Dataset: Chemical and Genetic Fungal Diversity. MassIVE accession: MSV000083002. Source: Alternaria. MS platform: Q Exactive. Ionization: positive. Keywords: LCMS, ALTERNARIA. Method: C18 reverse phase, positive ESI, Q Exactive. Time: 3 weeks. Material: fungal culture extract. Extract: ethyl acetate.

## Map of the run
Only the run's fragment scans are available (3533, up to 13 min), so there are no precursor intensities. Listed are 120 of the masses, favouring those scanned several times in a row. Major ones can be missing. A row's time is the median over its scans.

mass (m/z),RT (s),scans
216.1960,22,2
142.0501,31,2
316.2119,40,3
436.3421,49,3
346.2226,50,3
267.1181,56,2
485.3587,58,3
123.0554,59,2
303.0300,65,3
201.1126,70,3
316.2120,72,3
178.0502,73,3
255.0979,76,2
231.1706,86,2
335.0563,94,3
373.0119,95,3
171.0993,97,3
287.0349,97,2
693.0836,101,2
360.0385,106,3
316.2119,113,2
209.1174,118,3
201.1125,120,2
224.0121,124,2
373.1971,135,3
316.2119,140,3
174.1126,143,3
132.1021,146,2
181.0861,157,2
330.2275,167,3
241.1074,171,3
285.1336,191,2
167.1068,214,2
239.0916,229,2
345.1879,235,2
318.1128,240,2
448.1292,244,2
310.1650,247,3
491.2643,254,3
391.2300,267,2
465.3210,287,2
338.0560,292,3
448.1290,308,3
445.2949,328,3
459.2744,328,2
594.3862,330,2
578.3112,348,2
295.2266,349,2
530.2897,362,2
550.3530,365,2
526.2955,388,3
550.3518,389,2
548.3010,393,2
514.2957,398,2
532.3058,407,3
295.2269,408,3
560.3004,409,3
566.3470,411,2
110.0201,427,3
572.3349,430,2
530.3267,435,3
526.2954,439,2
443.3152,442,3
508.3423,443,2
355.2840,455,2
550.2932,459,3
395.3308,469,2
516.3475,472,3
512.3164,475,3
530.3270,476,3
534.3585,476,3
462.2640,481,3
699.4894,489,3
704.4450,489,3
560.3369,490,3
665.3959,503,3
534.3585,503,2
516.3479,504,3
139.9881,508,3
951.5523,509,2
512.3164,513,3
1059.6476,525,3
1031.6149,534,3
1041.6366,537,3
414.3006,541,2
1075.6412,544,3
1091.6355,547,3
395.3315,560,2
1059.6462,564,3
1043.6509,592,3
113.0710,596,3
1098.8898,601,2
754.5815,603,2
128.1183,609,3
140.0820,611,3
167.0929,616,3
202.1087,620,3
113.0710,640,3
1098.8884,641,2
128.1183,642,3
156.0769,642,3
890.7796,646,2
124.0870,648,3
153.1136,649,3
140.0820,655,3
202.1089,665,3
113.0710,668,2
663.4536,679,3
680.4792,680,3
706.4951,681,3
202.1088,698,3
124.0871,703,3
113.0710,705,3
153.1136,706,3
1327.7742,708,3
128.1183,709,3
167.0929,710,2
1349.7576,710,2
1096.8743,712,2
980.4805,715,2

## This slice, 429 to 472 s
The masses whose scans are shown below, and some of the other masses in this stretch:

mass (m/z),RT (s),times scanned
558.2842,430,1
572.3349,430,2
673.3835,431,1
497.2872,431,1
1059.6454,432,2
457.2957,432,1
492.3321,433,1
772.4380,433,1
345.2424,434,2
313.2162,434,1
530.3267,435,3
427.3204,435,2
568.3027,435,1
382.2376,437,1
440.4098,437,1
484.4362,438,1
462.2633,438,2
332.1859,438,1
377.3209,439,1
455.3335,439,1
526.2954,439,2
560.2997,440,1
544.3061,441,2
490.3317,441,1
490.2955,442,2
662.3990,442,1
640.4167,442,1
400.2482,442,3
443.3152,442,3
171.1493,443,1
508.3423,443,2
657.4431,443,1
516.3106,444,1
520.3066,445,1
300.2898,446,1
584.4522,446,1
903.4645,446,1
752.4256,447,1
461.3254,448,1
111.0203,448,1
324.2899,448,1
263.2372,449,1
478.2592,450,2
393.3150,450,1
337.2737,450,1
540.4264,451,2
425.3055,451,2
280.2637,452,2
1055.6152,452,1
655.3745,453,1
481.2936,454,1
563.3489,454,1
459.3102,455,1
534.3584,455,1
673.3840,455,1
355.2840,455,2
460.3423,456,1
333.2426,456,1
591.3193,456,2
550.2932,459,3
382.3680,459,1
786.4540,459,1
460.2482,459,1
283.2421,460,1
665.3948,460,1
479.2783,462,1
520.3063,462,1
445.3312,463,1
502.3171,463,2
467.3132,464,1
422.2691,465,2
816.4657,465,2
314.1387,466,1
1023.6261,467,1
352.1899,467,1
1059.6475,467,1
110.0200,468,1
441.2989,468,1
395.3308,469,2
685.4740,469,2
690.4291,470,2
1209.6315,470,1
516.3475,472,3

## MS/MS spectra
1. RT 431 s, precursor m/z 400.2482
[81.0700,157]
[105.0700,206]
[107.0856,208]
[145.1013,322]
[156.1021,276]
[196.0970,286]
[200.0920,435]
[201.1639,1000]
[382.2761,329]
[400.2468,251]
Likely formula C24H33NO4 ([M+H]+, ion C24H34NO4+). Estimated probability 0.98.
Structure candidates for C24H33NO4 [M+H]+, most likely first: CC=CC=CC1C=CC2CC(C)CCC2C1(C)C(=O)C1C(=O)NC(C(C)O)C1=O, p=0.17; CC=CC=CC1C=CC2CC(C)CCC2C1(C)C(=O)C1=C(O)C(CO)N(C)C1=O (in silico), p=0.07; something else, p=0.76

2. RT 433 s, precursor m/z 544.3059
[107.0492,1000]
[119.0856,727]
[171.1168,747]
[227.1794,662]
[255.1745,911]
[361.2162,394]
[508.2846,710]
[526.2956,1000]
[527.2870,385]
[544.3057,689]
Fragments: 526.2956 C34H40NO4+, 255.1745 C18H23O+, 107.0492 C7H7O+. Ion formula C34H42NO5+; adduct and structure open. Estimated probability 0.96.

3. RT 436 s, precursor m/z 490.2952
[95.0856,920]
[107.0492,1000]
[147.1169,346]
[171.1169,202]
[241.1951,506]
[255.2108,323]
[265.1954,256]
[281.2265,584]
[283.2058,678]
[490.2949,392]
Assigned ions: 283.2058 C20H27O+, 107.0492 C7H7O+, 95.0856 C7H11+. Likely formula C31H39NO4 ([M+H]+, ion C31H40NO4+). Estimated probability 0.95.
Structure candidates for C31H39NO4 [M+H]+, most likely first: Pyrrocidine B, C=CC1C=C(C)C2C3C(Oc4ccc(cc4)CC4(O)CC(C(=O)N4)C(=O)C13)C1C(C)CC(C)CC21C, p=0.47; something else, p=0.53

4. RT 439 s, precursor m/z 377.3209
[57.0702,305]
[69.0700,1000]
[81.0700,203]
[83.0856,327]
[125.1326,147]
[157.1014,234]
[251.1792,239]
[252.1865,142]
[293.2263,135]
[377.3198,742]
Ion formula C28H41+; adduct and structure open. Estimated probability 1.00. Likely class: Steroids and steroid derivatives.

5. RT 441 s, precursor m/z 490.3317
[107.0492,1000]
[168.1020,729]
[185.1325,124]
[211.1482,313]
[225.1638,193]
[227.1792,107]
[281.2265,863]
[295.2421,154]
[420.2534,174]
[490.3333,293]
Small ions: 107.0492 C7H7O+. Formula candidates: C32H44NO3+, score 0.86. Top candidate: [M+H]+ of C32H43NO3. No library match.

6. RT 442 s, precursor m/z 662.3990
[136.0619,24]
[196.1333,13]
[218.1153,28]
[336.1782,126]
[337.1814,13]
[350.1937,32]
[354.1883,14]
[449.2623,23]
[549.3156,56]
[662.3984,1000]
Assigned ions: 350.1937 C17H29NNaO5+, 336.1782 C16H27NNaO5+. Likely formula C33H57N3O9 ([M+Na]+, ion C33H57N3NaO9+). Estimated probability 0.99. Likely class: Peptidomimetics.

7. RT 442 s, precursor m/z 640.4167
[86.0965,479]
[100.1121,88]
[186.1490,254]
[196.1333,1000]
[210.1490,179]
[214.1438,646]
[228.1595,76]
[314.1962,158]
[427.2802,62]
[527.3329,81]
Appears at about the same time as scan 6, and the two masses fit one molecule, C33H57N3O9, as [M+Na]+ there and [M+H]+ here. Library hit: Enniatin B; C33H57N3O9; [M+H]+; CC(C)C1OC(=O)C(C(C)C)N(C)C(=O)C(C(C)C)OC(=O)C(C(C)C)N(C)C(=O)C(C(C)C)OC(=O)C(C(C)C)N(C)C1=O.

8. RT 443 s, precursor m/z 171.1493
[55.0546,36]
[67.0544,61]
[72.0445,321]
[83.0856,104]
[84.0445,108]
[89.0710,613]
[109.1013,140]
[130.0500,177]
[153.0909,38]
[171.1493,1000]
Likely formula C9H18N2O ([M+H]+, ion C9H19N2O+). Estimated probability 0.93.
Structure candidates for C9H18N2O [M+H]+, most likely first: 3-Cyclohexyl-1,1-dimethylurea, CN(C)C(=O)NC1CCCCC1, p=0.14; something else, p=0.86

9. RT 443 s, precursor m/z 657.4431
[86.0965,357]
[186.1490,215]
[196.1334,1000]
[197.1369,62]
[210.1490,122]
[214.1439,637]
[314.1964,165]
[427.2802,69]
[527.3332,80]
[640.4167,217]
Appears at about the same time as scan 7, and together they fit one molecule, C33H57N3O9, as [M+H]+ there and [M+NH4]+ here. The ion is then C33H61N4O9+.
Structure candidates for C33H57N3O9 [M+NH4]+, most likely first: Enniatin B, CC(C)C1OC(=O)C(C(C)C)N(C)C(=O)C(C(C)C)OC(=O)C(C(C)C)N(C)C(=O)C(C(C)C)OC(=O)C(C(C)C)N(C)C1=O, p=0.13; CCC(C)C1C(=O)OC(C(C)C)C(=O)N(C)C(C(C)C)C(=O)OC(C(C)C)C(=O)N(C)C(CC)C(=O)OC(C(C)C)C(=O)N1C (in silico), p=0.04; CCC(C)C1C(=O)OC(C(C)C)C(=O)N(C)C(C(C)CC)C(=O)OC(C(C)C)C(=O)N(C)C(C)C(=O)OC(C(C)C)C(=O)N1C, p=0.04; something else, p=0.79

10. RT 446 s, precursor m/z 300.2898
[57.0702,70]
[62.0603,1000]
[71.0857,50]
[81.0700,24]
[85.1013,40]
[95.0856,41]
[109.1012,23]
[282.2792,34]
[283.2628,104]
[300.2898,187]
Neutral losses: H3N (ammonia) to 283.2628. Putatively Palmitoylethanolamide (C18H37NO2, [M+H]+): CCCCCCCCCCCCCCCC(=O)NCCO Chain, branch and double-bond positions are not determined. Compound class: Organic acids and derivatives > Carboximidic acids and derivatives.

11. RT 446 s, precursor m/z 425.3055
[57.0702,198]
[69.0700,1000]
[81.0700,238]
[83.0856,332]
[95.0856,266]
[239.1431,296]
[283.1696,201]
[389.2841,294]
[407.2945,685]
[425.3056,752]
Ion formula C28H41O3+; adduct and structure open. Estimated probability 1.00. Likely class: Steroids and steroid derivatives.

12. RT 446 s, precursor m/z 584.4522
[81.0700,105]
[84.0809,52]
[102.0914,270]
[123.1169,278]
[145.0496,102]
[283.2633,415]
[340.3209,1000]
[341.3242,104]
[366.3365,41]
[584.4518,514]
Fragments: 340.3209 C21H42NO2+, 283.2633 C18H35O2+, 123.1169 C9H15+, 102.0914 C5H12NO+. Likely formula C33H61NO7 ([M+H]+, ion C33H62NO7+). Estimated probability 0.93. Likely class: Fatty Acyls.
Structure candidates for C33H61NO7 [M+H]+, most likely first: CCCCCCCCCCCCCCCC(=O)OCCN1C(C)(C)CC(OC(=O)CCC(=O)OCCO)CC1(C)C (in silico), p=0.19; something else, p=0.81

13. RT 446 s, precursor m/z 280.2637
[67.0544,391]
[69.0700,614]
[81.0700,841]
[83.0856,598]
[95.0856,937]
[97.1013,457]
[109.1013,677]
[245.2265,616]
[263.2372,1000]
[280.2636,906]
Mass differences fit NH3 to 263.2372, H2O + NH3 to 245.2265. A weak lead: FA 18:2 amide, C18H33NO, [M+H]+. Estimated probability 0.66.

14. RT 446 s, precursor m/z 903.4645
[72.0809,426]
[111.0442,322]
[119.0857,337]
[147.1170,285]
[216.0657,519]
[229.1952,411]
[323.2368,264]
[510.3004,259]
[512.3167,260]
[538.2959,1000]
Small ions: 147.1170 C11H15+, 119.0857 C9H11+, 111.0442 C6H7O2+, 72.0809 C4H10N+. No confident formula. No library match.

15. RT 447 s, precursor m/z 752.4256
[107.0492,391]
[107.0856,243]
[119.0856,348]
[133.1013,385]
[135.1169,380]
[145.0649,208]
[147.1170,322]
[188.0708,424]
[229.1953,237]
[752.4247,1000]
Small ions: 147.1170 C11H15+, 135.1169 C10H15+, 133.1013 C10H13+, 119.0856 C9H11+, 107.0492 C7H7O+. No confident formula. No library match.

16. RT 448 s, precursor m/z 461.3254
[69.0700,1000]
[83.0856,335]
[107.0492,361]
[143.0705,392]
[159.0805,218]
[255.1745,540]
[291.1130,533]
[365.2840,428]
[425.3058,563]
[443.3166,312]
Ion formula C28H45O5+; adduct and structure open. Estimated probability 0.99.

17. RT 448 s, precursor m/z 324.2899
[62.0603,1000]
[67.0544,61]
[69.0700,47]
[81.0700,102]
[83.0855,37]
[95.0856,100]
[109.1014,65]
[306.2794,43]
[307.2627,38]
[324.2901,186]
Peaks explained: 109.1014 C8H13+, 95.0856 C7H11+, 81.0700 C6H9+, 69.0700 C5H9+, 67.0544 C5H7+, 62.0603 C2H8NO+. [M+H]+ of NAE 18:2, C20H37NO2. Estimated probability 0.98.

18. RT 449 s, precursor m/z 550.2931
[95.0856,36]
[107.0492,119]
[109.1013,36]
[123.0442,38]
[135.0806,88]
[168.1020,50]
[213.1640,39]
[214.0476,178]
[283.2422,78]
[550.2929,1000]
Tentative composition C34H41NNaO4+. This ion alone may not settle the call. Estimated probability 0.89.

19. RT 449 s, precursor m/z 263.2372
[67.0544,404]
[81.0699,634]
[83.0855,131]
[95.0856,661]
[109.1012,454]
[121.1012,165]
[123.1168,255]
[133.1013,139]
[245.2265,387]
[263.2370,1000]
Comes out with scan 13, and the two masses fit one molecule, C18H33NO, as [M+H]+ there and [M+H-NH3]+ here. The ion is then C18H31O+.

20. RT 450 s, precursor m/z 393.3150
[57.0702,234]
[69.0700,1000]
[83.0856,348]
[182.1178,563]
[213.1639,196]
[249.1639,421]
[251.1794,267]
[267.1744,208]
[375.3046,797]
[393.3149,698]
Ion formula C28H41O+; adduct and structure open. Estimated probability 0.96. Likely class: Steroids and steroid derivatives.

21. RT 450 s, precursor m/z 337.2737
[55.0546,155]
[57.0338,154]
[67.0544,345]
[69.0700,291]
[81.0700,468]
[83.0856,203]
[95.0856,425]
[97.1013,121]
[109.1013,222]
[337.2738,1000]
Assigned ions: 95.0856 C7H11+, 81.0700 C6H9+, 69.0700 C5H9+, 67.0544 C5H7+. Ion formula C21H37O3+; adduct and structure open. Estimated probability 1.00.

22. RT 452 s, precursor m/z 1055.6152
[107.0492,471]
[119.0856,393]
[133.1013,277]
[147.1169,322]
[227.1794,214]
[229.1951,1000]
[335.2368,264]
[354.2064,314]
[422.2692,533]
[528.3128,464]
Ion formula C68H83N2O8+; adduct and structure open. This ion alone may not settle the call. Estimated probability 0.94.

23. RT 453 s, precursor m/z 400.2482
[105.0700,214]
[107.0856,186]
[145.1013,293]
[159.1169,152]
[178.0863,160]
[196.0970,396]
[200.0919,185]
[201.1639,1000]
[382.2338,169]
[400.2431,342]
C24H33NO4, [M+H]+: Altersetin or an isomer (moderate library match). OC(C)C1N=C(O)C(=C(O)C2(C)C(C=CC=CC)C=CC3CC(C)CCC32)C1=O The isomer CC=CC=CC1C=CC2CC(C)CCC2C1(C)C(=O)c1c(O)[nH]c(C(C)O)c1O fits about as well. Compound class: Pyrrolines.

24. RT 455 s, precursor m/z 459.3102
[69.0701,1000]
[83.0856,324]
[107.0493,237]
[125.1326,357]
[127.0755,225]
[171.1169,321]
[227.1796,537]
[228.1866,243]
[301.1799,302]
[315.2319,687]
Ion formula C28H43O5+; adduct and structure open. Estimated probability 0.95.

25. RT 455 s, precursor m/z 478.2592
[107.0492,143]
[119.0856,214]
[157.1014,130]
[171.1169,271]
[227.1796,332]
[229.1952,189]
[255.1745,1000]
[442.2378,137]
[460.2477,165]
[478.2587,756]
Assigned ions: 460.2477 C29H34NO4+, 255.1745 C18H23O+, 229.1952 C17H25+, 227.1796 C17H23+, 171.1169 C13H15+, 119.0856 C9H11+. Ion formula C29H36NO5+; adduct and structure open. Estimated probability 0.99.

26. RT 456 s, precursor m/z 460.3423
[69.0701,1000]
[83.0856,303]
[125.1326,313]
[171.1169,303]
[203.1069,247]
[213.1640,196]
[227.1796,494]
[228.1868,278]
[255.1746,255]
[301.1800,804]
Ion formula C28H46NO4+; adduct and structure open. Estimated probability 1.00.

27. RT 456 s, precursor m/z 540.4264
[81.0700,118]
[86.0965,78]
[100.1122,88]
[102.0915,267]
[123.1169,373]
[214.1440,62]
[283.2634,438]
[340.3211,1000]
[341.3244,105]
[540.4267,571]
Likely formula C31H57NO6 ([M+H]+, ion C31H58NO6+). Estimated probability 0.93. Likely class: Fatty Acyls.
Structure candidates for C31H57NO6 [M+H]+, most likely first: CCCCCCCCCCCCCCCC(=O)OCCN1C(C)(C)CC(OC(=O)CCC(=O)O)CC1(C)C (in silico), p=0.23; something else, p=0.77

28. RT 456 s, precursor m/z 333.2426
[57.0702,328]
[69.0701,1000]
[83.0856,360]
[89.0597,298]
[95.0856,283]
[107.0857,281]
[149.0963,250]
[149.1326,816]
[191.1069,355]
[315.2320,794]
Assigned ions: 315.2320 C21H31O2+, 149.1326 C11H17+, 69.0701 C5H9+. Ion formula C21H33O3+; adduct and structure open. Estimated probability 1.00. Likely class: Prenol lipids.

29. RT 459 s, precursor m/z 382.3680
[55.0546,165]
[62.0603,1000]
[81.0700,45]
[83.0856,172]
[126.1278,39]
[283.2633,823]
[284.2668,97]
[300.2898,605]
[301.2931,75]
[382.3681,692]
[M+H]+ of NAE 22:1, C24H47NO2 (rule-based lipid annotation). Double-bond position and branching are not determined.

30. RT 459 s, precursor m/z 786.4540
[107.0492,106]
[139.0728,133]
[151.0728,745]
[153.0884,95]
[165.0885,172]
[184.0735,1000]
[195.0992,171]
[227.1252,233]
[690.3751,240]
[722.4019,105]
Small ions: 107.0492 C7H7O+. No confident formula. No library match.

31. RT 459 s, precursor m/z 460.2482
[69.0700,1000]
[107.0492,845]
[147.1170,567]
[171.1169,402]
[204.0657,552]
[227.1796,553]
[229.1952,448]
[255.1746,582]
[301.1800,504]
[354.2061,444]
Ion formula C29H34NO4+; adduct and structure open. Estimated probability 0.93.

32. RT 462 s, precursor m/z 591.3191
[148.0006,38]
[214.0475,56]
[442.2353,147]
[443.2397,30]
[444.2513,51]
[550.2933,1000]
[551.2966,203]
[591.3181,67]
Formula candidates: C36H44N2NaO4+, score 0.13. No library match.

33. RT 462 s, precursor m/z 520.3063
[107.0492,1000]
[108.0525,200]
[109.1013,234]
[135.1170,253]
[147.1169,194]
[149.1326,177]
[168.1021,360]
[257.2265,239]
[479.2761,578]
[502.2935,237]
Assigned ions: 257.2265 C19H29+, 168.1021 C9H14NO2+, 147.1169 C11H15+, 135.1170 C10H15+, 109.1013 C8H13+, 107.0492 C7H7O+. Ion formula C32H42NO5+; adduct and structure open. Estimated probability 0.98.

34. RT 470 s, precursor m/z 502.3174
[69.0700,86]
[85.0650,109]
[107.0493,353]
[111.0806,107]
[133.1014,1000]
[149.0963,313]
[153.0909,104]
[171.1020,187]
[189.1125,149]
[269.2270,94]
Likely CCCc1ccc(C2OC(C(O)CO)C3OC(c4ccc(CCC)cc4)OC(CCC)C3O2)cc1 (C29H40O6, [M+NH4]+). Estimated probability 0.75.
Structure candidates for C29H40O6 [M+NH4]+, most likely first: CCCc1ccc(C2OC(C(O)CO)C3OC(c4ccc(CCC)cc4)OC(CCC)C3O2)cc1, p=0.75; something else, p=0.25

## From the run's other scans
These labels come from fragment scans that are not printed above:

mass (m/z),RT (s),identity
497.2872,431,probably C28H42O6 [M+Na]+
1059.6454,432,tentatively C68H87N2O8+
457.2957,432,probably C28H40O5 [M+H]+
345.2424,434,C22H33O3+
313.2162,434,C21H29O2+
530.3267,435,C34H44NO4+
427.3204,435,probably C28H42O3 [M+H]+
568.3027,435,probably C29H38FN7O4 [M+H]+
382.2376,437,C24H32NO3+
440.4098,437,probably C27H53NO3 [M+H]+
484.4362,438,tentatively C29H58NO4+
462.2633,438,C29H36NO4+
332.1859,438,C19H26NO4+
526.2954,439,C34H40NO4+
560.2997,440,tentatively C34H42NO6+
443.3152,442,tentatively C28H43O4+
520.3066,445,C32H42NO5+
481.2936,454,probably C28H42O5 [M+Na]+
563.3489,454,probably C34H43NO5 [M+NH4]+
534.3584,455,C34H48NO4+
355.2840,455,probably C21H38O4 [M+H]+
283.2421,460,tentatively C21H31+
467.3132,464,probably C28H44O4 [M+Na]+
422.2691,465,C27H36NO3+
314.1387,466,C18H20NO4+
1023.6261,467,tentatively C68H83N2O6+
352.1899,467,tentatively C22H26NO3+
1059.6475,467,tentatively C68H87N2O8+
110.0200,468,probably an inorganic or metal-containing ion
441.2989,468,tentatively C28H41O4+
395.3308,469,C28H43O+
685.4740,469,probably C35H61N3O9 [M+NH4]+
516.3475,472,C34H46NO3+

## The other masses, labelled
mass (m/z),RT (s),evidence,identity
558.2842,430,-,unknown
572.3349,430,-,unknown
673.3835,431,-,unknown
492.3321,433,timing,probably [M+NH4]+ of the molecule that gives 497.2872 (C28H42O6)
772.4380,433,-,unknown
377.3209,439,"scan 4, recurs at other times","C28H41+ (perhaps background, or a peak's tail)"
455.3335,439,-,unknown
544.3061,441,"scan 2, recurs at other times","C34H42NO5+ (perhaps background, or a peak's tail)"
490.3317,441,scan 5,unknown
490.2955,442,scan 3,probably C31H39NO4 [M+H]+
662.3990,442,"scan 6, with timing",probably [M+Na]+ of the molecule that gives 640.4167 (putatively Enniatin B)
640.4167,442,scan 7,"putatively Enniatin B, C33H57N3O9 [M+H]+"
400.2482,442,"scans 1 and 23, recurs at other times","tentatively Altersetin or an isomer, C24H33NO4 [M+H]+ (perhaps background, or a peak's tail)"
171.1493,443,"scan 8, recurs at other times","probably C9H18N2O [M+H]+ (perhaps background, or a peak's tail)"
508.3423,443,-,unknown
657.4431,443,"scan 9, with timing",probably [M+NH4]+ of the molecule that gives 640.4167 (putatively Enniatin B)
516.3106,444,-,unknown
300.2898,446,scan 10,"putatively Palmitoylethanolamide or an isomer, C18H37NO2 [M+H]+"
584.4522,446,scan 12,probably C33H61NO7 [M+H]+
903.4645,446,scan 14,unknown
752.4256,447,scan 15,unknown
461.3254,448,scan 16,C28H45O5+
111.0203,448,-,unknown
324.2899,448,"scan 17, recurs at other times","NAE 18:2, C20H37NO2 [M+H]+ (perhaps background, or a peak's tail)"
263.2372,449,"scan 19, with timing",probably [M+H-NH3]+ of the molecule that gives 280.2637 (tentatively FA 18:2 amide)
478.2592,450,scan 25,C29H36NO5+
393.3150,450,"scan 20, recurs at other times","C28H41O+ (perhaps background, or a peak's tail)"
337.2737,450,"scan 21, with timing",probably [M+H-H2O]+ of the molecule that gives 355.2840 (C21H38O4)
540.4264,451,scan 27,probably C31H57NO6 [M+H]+
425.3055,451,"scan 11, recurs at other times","C28H41O3+ (perhaps background, or a peak's tail)"
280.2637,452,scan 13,"tentatively FA 18:2 amide, C18H33NO [M+H]+"
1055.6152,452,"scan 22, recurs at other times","probably C68H83N2O8+ (perhaps background, or a peak's tail)"
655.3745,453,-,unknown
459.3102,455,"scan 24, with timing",probably [M+H]+ of the molecule that gives 481.2936 (C28H42O5)
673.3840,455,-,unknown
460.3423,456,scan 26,C28H46NO4+
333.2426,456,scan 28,C21H33O3+
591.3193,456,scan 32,unknown
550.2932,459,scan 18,tentatively C34H41NNaO4+
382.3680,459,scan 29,"NAE 22:1, C24H47NO2 [M+H]+"
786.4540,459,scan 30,unknown
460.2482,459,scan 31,C29H34NO4+
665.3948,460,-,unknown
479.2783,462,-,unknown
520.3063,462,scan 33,C32H42NO5+
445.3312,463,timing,probably [M+H]+ of the molecule that gives 467.3132 (C28H44O4)
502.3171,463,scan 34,"likely CCCc1ccc(C2OC(C(O)CO)C3OC(c4ccc(CCC)cc4)OC(CCC)C3O2)cc1, C29H40O6 [M+NH4]+"
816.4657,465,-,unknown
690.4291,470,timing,probably [M+Na]+ of the molecule that gives 685.4740 (C35H61N3O9)
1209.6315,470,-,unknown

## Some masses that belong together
- At 431 s, 2 masses probably come from one molecule, C28H42O6: 497.2872 [M+Na]+ and 492.3321 [M+NH4]+.
- At 442 s, 3 masses probably come from one molecule, putatively Enniatin B (C33H57N3O9): 640.4167 [M+H]+, 662.3990 [M+Na]+ and 657.4431 [M+NH4]+.
- At 452 s, 2 masses probably come from one molecule, tentatively FA 18:2 amide (C18H33NO): 280.2637 [M+H]+ and 263.2372 [M+H-NH3]+.
- At 454 s, 2 masses probably come from one molecule, C28H42O5: 481.2936 [M+Na]+ and 459.3102 [M+H]+.
- At 455 s, 2 masses probably come from one molecule, C21H38O4: 355.2840 [M+H]+ and 337.2737 [M+H-H2O]+.
- At 464 s, 2 masses probably come from one molecule, C28H44O4: 467.3132 [M+Na]+ and 445.3312 [M+H]+.
- At 469 s, 2 masses probably come from one molecule, C35H61N3O9: 685.4740 [M+NH4]+ and 690.4291 [M+Na]+.